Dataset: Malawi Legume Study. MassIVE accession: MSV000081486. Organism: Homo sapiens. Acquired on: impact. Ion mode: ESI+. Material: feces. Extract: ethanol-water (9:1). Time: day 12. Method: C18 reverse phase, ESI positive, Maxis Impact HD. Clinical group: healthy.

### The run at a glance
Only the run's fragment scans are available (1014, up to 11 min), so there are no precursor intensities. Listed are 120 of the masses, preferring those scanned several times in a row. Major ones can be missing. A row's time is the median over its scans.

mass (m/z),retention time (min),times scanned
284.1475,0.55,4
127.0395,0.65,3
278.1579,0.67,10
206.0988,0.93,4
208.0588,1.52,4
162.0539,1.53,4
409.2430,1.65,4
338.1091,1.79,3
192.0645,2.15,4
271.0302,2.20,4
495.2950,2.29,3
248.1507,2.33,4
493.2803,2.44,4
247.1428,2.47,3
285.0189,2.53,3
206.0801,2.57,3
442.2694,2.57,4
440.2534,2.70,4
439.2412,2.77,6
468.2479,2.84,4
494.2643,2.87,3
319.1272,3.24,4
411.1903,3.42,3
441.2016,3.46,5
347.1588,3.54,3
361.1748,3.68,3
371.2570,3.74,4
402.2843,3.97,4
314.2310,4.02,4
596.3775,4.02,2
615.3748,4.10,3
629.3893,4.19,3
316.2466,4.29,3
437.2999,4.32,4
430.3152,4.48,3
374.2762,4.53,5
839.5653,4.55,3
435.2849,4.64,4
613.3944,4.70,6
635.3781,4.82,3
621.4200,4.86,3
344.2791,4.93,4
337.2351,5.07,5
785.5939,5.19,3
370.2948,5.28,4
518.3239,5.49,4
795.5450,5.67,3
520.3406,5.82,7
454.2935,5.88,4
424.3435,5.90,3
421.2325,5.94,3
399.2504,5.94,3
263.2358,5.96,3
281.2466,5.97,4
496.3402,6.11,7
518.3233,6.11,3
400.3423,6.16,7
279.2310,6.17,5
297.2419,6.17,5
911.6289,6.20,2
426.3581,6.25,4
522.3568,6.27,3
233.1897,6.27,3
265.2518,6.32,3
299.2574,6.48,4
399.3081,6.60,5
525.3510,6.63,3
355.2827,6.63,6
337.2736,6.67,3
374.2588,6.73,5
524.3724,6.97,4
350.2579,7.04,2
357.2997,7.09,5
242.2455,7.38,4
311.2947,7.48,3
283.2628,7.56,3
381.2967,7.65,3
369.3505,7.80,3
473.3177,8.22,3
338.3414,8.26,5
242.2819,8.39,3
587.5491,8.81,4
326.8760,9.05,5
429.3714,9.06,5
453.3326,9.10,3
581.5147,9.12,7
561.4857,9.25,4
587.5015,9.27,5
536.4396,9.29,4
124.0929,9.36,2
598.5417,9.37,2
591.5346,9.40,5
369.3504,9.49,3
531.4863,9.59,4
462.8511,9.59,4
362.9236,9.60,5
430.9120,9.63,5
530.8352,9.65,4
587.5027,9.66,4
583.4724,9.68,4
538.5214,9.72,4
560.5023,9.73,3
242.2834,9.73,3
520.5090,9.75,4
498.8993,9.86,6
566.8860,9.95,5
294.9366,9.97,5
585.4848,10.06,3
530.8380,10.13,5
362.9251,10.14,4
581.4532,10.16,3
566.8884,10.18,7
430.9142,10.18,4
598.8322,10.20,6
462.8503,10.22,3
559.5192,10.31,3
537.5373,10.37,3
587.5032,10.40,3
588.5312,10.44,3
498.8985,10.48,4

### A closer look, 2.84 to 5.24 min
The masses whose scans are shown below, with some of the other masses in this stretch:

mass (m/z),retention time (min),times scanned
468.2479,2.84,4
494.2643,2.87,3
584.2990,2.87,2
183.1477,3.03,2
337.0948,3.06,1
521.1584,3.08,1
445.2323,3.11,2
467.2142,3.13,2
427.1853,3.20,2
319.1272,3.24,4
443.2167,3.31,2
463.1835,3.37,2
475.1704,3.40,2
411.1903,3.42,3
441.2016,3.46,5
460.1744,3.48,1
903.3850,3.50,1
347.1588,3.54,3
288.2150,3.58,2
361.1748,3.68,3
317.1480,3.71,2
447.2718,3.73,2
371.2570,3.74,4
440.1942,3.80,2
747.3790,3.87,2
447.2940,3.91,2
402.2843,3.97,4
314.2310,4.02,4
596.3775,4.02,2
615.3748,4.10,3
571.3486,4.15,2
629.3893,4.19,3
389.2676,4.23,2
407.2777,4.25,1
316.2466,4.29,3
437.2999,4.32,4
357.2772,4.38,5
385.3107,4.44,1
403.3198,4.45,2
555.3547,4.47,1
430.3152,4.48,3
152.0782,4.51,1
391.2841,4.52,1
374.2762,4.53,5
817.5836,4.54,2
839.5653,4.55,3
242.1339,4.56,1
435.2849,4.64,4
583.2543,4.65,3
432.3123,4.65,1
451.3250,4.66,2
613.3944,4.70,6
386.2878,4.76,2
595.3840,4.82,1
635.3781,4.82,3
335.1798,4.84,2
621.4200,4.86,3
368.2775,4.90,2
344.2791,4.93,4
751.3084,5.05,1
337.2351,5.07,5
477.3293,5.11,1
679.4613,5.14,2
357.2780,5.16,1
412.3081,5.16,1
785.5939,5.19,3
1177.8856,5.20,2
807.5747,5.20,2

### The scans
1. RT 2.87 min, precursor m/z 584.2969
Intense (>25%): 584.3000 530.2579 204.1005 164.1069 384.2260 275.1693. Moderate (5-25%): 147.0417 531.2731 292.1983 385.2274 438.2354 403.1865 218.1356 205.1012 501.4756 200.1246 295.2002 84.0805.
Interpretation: Precursor loses C6H10O4 to 438.2354. Fragments with one fitting formula: 84.0805 C5H10N+.

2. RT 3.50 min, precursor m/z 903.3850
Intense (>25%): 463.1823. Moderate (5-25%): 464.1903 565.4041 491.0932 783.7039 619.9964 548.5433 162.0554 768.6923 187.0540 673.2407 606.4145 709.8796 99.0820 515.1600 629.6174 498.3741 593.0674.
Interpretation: Tentative composition C48H56N4NaO12+. This ion alone may not settle the call.
Peaks: m/z 162.0554 C9H8NO2+

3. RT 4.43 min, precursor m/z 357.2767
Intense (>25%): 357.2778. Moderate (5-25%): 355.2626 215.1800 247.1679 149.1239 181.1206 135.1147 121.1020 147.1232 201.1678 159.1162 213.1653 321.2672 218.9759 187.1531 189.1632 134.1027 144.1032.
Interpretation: Tentative composition C24H37O2+.

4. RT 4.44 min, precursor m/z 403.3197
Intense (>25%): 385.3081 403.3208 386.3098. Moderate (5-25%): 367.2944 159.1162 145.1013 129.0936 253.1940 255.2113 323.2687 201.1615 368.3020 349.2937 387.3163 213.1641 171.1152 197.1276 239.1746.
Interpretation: Composition C26H43O3+; not identified further. A better scan would help confirm this.
Peaks: m/z 145.1013 C11H13+; m/z 159.1162 C12H15+; m/z 171.1152 C13H15+; m/z 201.1615 C15H21+; m/z 213.1641 C16H21+; m/z 255.2113 C19H27+; m/z 385.3081 C26H41O2+ loss of H2O; m/z 403.3208 C26H43O3+ precursor

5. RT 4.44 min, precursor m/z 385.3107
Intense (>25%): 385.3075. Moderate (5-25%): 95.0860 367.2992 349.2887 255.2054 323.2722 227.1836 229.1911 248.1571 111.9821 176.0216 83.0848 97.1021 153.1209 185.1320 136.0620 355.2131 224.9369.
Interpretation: Tentative composition C26H41O2+. A better scan would help confirm this.

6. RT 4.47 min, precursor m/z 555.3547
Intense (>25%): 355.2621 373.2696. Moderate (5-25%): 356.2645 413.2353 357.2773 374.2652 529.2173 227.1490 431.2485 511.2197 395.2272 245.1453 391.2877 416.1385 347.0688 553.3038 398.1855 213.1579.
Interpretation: Tentative composition C30H51O9+. A better scan would help confirm this. Some main peaks are unassigned, so the spectrum may be mixed.

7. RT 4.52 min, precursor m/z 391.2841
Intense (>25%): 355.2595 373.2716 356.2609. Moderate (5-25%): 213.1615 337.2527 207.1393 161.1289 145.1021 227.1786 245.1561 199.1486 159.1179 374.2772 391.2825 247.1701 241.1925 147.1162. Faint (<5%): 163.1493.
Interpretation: [M+H-H2O]+ of C24H40O5; probably cholic acid, CC(CCC(=O)O)C1CCC2C3C(O)CC4CC(O)CCC4(C)C3CC(O)C12C or a near isomer. Likely class: Steroids and steroid derivatives.
Peaks: m/z 145.1021 C11H13+; m/z 147.1162 C11H15+; m/z 159.1179 C12H15+; m/z 163.1493 C12H19+; m/z 199.1486 C15H19+; m/z 207.1393 C13H19O2+; m/z 213.1615 C16H21+; m/z 227.1786 C17H23+; m/z 241.1925 C18H25+; m/z 247.1701 C16H23O2+; m/z 337.2527 C24H33O+ loss of 3 H2O; m/z 355.2595 C24H35O2+ loss of 2 H2O; m/z 373.2716 C24H37O3+ loss of H2O; m/z 391.2825 C24H39O4+ precursor
Ranked candidates: cholic acid, CC(CCC(=O)O)C1CCC2C3C(O)CC4CC(O)CCC4(C)C3CC(O)C12C as [M+H-H2O]+ 0.36; CC(CCC(=O)O)C1CCC2C3CCC4CC(O)CCC4(C)C34OC4CC12C as [M+H]+ 0.04; 3beta-Hydroxy-11-oxo-5beta-cholan-24-oic Acid, CC(CCC(=O)O)C1CCC2C3CCC4CC(O)CCC4(C)C3C(=O)CC12C as [M+H]+ 0.04; CC(CCC(=O)O)C1CCC2C3C(O)CC4CC(O)CCC4(C)C3C(O)CC12C as [M+H-H2O]+ 0.04; 3alpha,12alpha,15alpha-Trihydroxy-5beta-cholan-24-oic Acid, CC(CCC(=O)O)C1CC(O)C2C3CCC4CC(O)CCC4(C)C3CC(O)C12C as [M+H-H2O]+ 0.04; other 0.48

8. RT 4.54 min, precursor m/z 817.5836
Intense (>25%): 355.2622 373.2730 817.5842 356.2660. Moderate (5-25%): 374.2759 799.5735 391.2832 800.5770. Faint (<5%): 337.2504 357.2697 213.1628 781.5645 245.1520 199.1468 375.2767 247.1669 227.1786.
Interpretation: Elutes with scan 7, and together they fit one molecule, C24H40O5, as [M+H-H2O]+ there and [2M+H]+ here. So this ion is probably C48H81O10+.
Peaks: m/z 337.2504 C24H33O+; m/z 355.2622 C24H35O2+; m/z 373.2730 C24H37O3+; m/z 391.2832 C24H39O4+; m/z 799.5735 C48H79O9+ loss of H2O; m/z 817.5842 C48H81O10+ precursor

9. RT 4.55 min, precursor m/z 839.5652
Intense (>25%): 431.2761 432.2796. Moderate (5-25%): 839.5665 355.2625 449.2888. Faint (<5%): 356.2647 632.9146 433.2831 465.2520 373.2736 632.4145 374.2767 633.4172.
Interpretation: Comes out with scan 7, and the two masses fit one molecule, C24H40O5, as [M+H-H2O]+ there and [2M+Na]+ here. That would make the ion C48H80NaO10+.

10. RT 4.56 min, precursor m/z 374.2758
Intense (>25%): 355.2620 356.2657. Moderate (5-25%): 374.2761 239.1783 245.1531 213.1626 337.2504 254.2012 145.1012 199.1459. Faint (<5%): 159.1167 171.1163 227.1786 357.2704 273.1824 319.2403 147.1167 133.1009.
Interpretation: Ranked ion formulas (unconfirmed): C22H36N3O2+ 0.58. Top candidate: [M+H]+ of C22H35N3O2. If C22H36N3O2+: assigned product ions: 245.1531 C16H21O2+, 239.1783 C18H23+, 213.1626 C16H21+, 199.1459 C15H19+, 171.1163 C13H15+, 159.1167 C12H15+, 145.1012 C11H13+.

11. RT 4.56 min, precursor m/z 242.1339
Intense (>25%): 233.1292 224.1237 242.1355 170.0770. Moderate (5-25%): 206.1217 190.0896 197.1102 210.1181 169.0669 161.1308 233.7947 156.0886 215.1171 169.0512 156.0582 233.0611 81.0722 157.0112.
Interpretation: Precursor loses H2O to 224.1237.

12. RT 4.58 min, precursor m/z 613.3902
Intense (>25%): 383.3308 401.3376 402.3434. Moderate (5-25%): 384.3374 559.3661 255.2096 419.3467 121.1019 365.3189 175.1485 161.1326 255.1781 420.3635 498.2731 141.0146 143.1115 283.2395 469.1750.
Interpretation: Tentative composition C33H57O10+. Likely class: Steroids and steroid derivatives.
Peaks: m/z 121.1019 C9H13+; m/z 161.1326 C12H17+; m/z 175.1485 C13H19+; m/z 255.2096 C19H27+; m/z 283.2395 C21H31+; m/z 383.3308 C27H43O+; m/z 401.3376 C27H45O2+; m/z 559.3661 C33H51O7+ loss of 3 H2O

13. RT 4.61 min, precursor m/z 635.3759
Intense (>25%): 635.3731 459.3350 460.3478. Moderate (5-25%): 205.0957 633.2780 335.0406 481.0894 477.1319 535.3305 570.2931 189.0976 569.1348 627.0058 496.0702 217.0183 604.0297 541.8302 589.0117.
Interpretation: Tentative composition C33H56NaO10+. A better scan would help confirm this.

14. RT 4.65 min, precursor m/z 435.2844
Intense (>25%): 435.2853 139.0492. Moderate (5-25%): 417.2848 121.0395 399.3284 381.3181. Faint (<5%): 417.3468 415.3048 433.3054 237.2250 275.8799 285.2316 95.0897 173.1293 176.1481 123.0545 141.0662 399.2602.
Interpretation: Tentative composition C27H40NaO3+. This ion alone may not settle the call.

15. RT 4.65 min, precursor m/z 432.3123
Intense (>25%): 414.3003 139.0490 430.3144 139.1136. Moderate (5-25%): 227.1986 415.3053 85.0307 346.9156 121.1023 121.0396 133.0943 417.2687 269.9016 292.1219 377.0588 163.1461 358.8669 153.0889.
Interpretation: Tentative composition C26H42NO4+. Some main peaks are unassigned, so the spectrum may be mixed.

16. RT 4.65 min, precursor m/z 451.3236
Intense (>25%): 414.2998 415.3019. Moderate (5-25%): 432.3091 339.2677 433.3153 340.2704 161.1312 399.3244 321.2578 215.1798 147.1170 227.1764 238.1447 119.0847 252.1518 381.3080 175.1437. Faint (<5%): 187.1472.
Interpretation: [M+H]+ of C26H43NO5; probably Glycoursodeoxycholic acid, CC(CCC(=O)NCC(=O)O)C1CCC2C3C(O)CC4CC(O)CCC4(C)C3CCC12C or a near isomer. The selected precursor is its M+1 isotope peak.

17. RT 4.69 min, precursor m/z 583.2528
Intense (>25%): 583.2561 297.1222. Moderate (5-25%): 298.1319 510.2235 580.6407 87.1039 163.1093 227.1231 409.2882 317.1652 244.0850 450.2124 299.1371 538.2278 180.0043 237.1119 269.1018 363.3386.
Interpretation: Tentative composition C33H35N4O6+.
Peaks: m/z 227.1231 C7H19N2O6+; m/z 244.0850 C16H10N3+; m/z 297.1222 C17H17N2O3+; m/z 298.1319 C20H16N3+; m/z 317.1652 C21H21N2O+; m/z 510.2235 C32H32NO5+ loss of CH3N3O; m/z 538.2278 C32H32N3O5+ loss of CH3NO; m/z 583.2561 C33H35N4O6+ precursor

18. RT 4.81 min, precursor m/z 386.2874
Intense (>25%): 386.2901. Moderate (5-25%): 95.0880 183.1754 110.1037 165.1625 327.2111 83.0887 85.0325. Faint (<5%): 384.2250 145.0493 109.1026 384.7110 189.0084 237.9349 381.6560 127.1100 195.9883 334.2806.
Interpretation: Tentative composition C21H40NO5+. A better scan would help confirm this.

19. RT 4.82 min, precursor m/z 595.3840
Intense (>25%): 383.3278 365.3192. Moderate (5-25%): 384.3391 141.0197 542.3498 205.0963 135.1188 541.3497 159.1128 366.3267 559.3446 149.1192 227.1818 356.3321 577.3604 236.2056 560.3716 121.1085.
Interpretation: Tentative composition C33H55O9+. Likely class: Steroids and steroid derivatives.
Peaks: m/z 365.3192 C27H41+; m/z 383.3278 C27H43O+; m/z 541.3497 C33H49O6+ loss of 3 H2O
Ranked candidates for C33H56O10 [M+H-H2O]+: cholestane-3,7,12,25-tetrol-3-glucuronide, CC(CCCC(C)(C)O)C1CCC2C3C(O)CC4CC(OC5OC(C(=O)O)C(O)C(O)C5O)CCC4(C)C3CC(O)C12C 0.15; other 0.85

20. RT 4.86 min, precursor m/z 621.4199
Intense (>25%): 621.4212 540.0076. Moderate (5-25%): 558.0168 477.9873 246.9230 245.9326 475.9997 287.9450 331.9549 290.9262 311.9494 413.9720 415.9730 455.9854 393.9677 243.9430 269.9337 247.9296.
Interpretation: Composition C30H62NaO11+; not identified further. This ion alone may not settle the call.

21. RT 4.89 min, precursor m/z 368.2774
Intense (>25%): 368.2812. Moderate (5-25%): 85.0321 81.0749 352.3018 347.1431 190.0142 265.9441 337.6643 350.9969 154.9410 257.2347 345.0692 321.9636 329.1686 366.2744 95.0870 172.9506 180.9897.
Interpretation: Composition C21H38NO4+; not identified further. A better scan would help confirm this.

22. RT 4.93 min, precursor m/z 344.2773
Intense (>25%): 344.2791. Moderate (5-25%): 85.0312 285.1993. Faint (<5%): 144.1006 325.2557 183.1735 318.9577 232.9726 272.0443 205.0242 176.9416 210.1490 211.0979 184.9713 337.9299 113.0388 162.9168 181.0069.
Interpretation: Tentative composition C19H38NO4+.

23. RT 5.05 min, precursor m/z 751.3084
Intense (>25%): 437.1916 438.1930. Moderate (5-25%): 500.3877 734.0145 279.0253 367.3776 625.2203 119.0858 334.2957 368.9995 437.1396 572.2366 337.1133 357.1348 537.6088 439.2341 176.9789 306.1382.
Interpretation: Ranked ion formulas (unconfirmed): C40H51N2O8S2+ 0.17. Fragments with one fitting formula: 119.0858 C9H11+.

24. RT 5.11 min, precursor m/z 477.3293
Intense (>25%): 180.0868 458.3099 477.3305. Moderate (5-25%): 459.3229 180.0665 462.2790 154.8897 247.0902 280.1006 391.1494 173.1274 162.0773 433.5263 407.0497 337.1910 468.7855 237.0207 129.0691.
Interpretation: Tentative composition C30H46NaO3+. This ion alone may not settle the call. Some main peaks are unassigned, so the spectrum may be mixed.

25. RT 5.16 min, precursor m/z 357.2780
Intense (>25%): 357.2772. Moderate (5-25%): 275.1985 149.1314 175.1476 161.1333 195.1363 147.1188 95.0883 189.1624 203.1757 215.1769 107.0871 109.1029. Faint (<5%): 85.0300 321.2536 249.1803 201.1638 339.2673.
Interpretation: Composition C24H37O2+; not identified further. Likely class: Steroids and steroid derivatives.
Peaks: m/z 149.1314 C11H17+; m/z 161.1333 C12H17+; m/z 175.1476 C13H19+; m/z 189.1624 C14H21+; m/z 195.1363 C12H19O2+; m/z 201.1638 C15H21+; m/z 215.1769 C16H23+; m/z 275.1985 C18H27O2+ loss of C6H10; m/z 339.2673 C24H35O+ loss of H2O; m/z 357.2772 C24H37O2+ precursor

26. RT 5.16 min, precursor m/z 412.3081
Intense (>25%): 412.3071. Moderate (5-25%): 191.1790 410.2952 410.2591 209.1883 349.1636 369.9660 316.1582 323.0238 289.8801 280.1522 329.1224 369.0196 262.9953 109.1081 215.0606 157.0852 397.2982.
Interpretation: Tentative composition C23H42NO5+. A better scan would help confirm this.

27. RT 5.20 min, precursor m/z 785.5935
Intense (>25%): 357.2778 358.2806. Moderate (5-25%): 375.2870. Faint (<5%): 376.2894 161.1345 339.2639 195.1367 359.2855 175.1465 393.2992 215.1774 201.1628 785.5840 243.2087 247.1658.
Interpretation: Composition C48H81O8+; not identified further. Likely class: Steroids and steroid derivatives.
Peaks: m/z 357.2778 C24H37O2+; m/z 375.2870 C24H39O3+; m/z 785.5840 C48H81O8+ precursor

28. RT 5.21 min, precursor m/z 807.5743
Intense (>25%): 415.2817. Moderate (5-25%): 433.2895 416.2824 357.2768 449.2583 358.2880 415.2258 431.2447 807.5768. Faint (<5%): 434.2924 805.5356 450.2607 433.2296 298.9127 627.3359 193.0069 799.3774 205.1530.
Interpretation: Composition C48H80NaO8+; not identified further. Likely class: Steroids and steroid derivatives.
Peaks: m/z 431.2447 C25H35O6+; m/z 807.5768 C48H80NaO8+ precursor

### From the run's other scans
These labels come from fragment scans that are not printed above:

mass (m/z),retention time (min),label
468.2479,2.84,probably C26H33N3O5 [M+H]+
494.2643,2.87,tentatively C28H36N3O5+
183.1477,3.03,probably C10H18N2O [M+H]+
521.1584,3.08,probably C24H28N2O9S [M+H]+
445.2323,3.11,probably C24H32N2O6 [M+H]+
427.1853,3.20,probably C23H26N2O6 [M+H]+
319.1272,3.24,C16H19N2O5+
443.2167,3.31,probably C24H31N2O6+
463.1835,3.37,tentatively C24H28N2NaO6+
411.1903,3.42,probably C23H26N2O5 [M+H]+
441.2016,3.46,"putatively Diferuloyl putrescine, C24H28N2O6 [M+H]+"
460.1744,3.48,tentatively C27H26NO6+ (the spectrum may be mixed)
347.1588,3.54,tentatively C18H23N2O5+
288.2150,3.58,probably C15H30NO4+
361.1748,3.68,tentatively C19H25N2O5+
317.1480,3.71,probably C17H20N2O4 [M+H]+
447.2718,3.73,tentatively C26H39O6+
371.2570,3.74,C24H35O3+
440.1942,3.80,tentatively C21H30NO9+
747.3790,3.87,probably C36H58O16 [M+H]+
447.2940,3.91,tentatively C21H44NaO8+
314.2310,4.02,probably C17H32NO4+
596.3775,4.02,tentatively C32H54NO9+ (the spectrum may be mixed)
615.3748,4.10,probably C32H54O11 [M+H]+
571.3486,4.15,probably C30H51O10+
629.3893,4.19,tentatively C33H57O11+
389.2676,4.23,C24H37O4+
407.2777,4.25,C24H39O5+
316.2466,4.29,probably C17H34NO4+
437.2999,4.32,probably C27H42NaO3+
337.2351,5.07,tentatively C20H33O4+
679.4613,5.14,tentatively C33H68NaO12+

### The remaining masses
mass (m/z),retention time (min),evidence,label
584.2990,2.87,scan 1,unknown
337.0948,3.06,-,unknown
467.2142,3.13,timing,probably [M+Na]+ of the molecule that gives 445.2323 (C24H32N2O6)
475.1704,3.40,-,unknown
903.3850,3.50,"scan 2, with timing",probably [2M+Na]+ of the molecule that gives 441.2016 (putatively Diferuloyl putrescine)
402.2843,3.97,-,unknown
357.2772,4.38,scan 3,tentatively C24H37O2+
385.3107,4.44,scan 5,tentatively C26H41O2+
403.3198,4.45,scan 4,probably C26H43O3+
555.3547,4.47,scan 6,tentatively C30H51O9+ (the spectrum may be mixed)
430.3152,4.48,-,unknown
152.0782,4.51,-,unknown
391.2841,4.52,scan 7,"likely cholic acid or an isomer, C24H40O5 [M+H-H2O]+"
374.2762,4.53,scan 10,unknown
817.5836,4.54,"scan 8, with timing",probably [2M+H]+ of the molecule that gives 391.2841 (likely cholic acid or an isomer)
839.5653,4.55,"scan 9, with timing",probably [2M+Na]+ of the molecule that gives 391.2841 (likely cholic acid or an isomer)
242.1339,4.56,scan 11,unknown
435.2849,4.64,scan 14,tentatively C27H40NaO3+
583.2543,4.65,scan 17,tentatively C33H35N4O6+
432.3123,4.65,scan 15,tentatively C26H42NO4+ (the spectrum may be mixed)
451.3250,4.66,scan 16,perhaps an isotope peak of C26H44NO5+
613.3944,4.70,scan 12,tentatively C33H57O10+
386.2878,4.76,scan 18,tentatively C21H40NO5+
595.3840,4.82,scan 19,tentatively C33H55O9+
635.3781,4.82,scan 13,tentatively C33H56NaO10+
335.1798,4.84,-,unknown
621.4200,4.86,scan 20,probably C30H62NaO11+
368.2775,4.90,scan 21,probably C21H38NO4+
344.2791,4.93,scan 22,tentatively C19H38NO4+
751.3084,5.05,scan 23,unknown
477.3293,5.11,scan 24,tentatively C30H46NaO3+ (the spectrum may be mixed)
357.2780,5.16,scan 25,C24H37O2+
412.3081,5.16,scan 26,tentatively C23H42NO5+
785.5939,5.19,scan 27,C48H81O8+
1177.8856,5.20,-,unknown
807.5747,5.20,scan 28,C48H80NaO8+

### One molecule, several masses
- At 3.11 min, 2 masses probably come from one molecule, C24H32N2O6: 445.2323 [M+H]+ and 467.2142 [M+Na]+.
- At 3.46 min, 2 masses probably come from one molecule, putatively Diferuloyl putrescine (C24H28N2O6): 441.2016 [M+H]+ and 903.3850 [2M+Na]+.
- At 4.52 min, 3 masses probably come from one molecule, likely cholic acid or an isomer (C24H40O5): 391.2841 [M+H-H2O]+, 817.5836 [2M+H]+ and 839.5653 [2M+Na]+.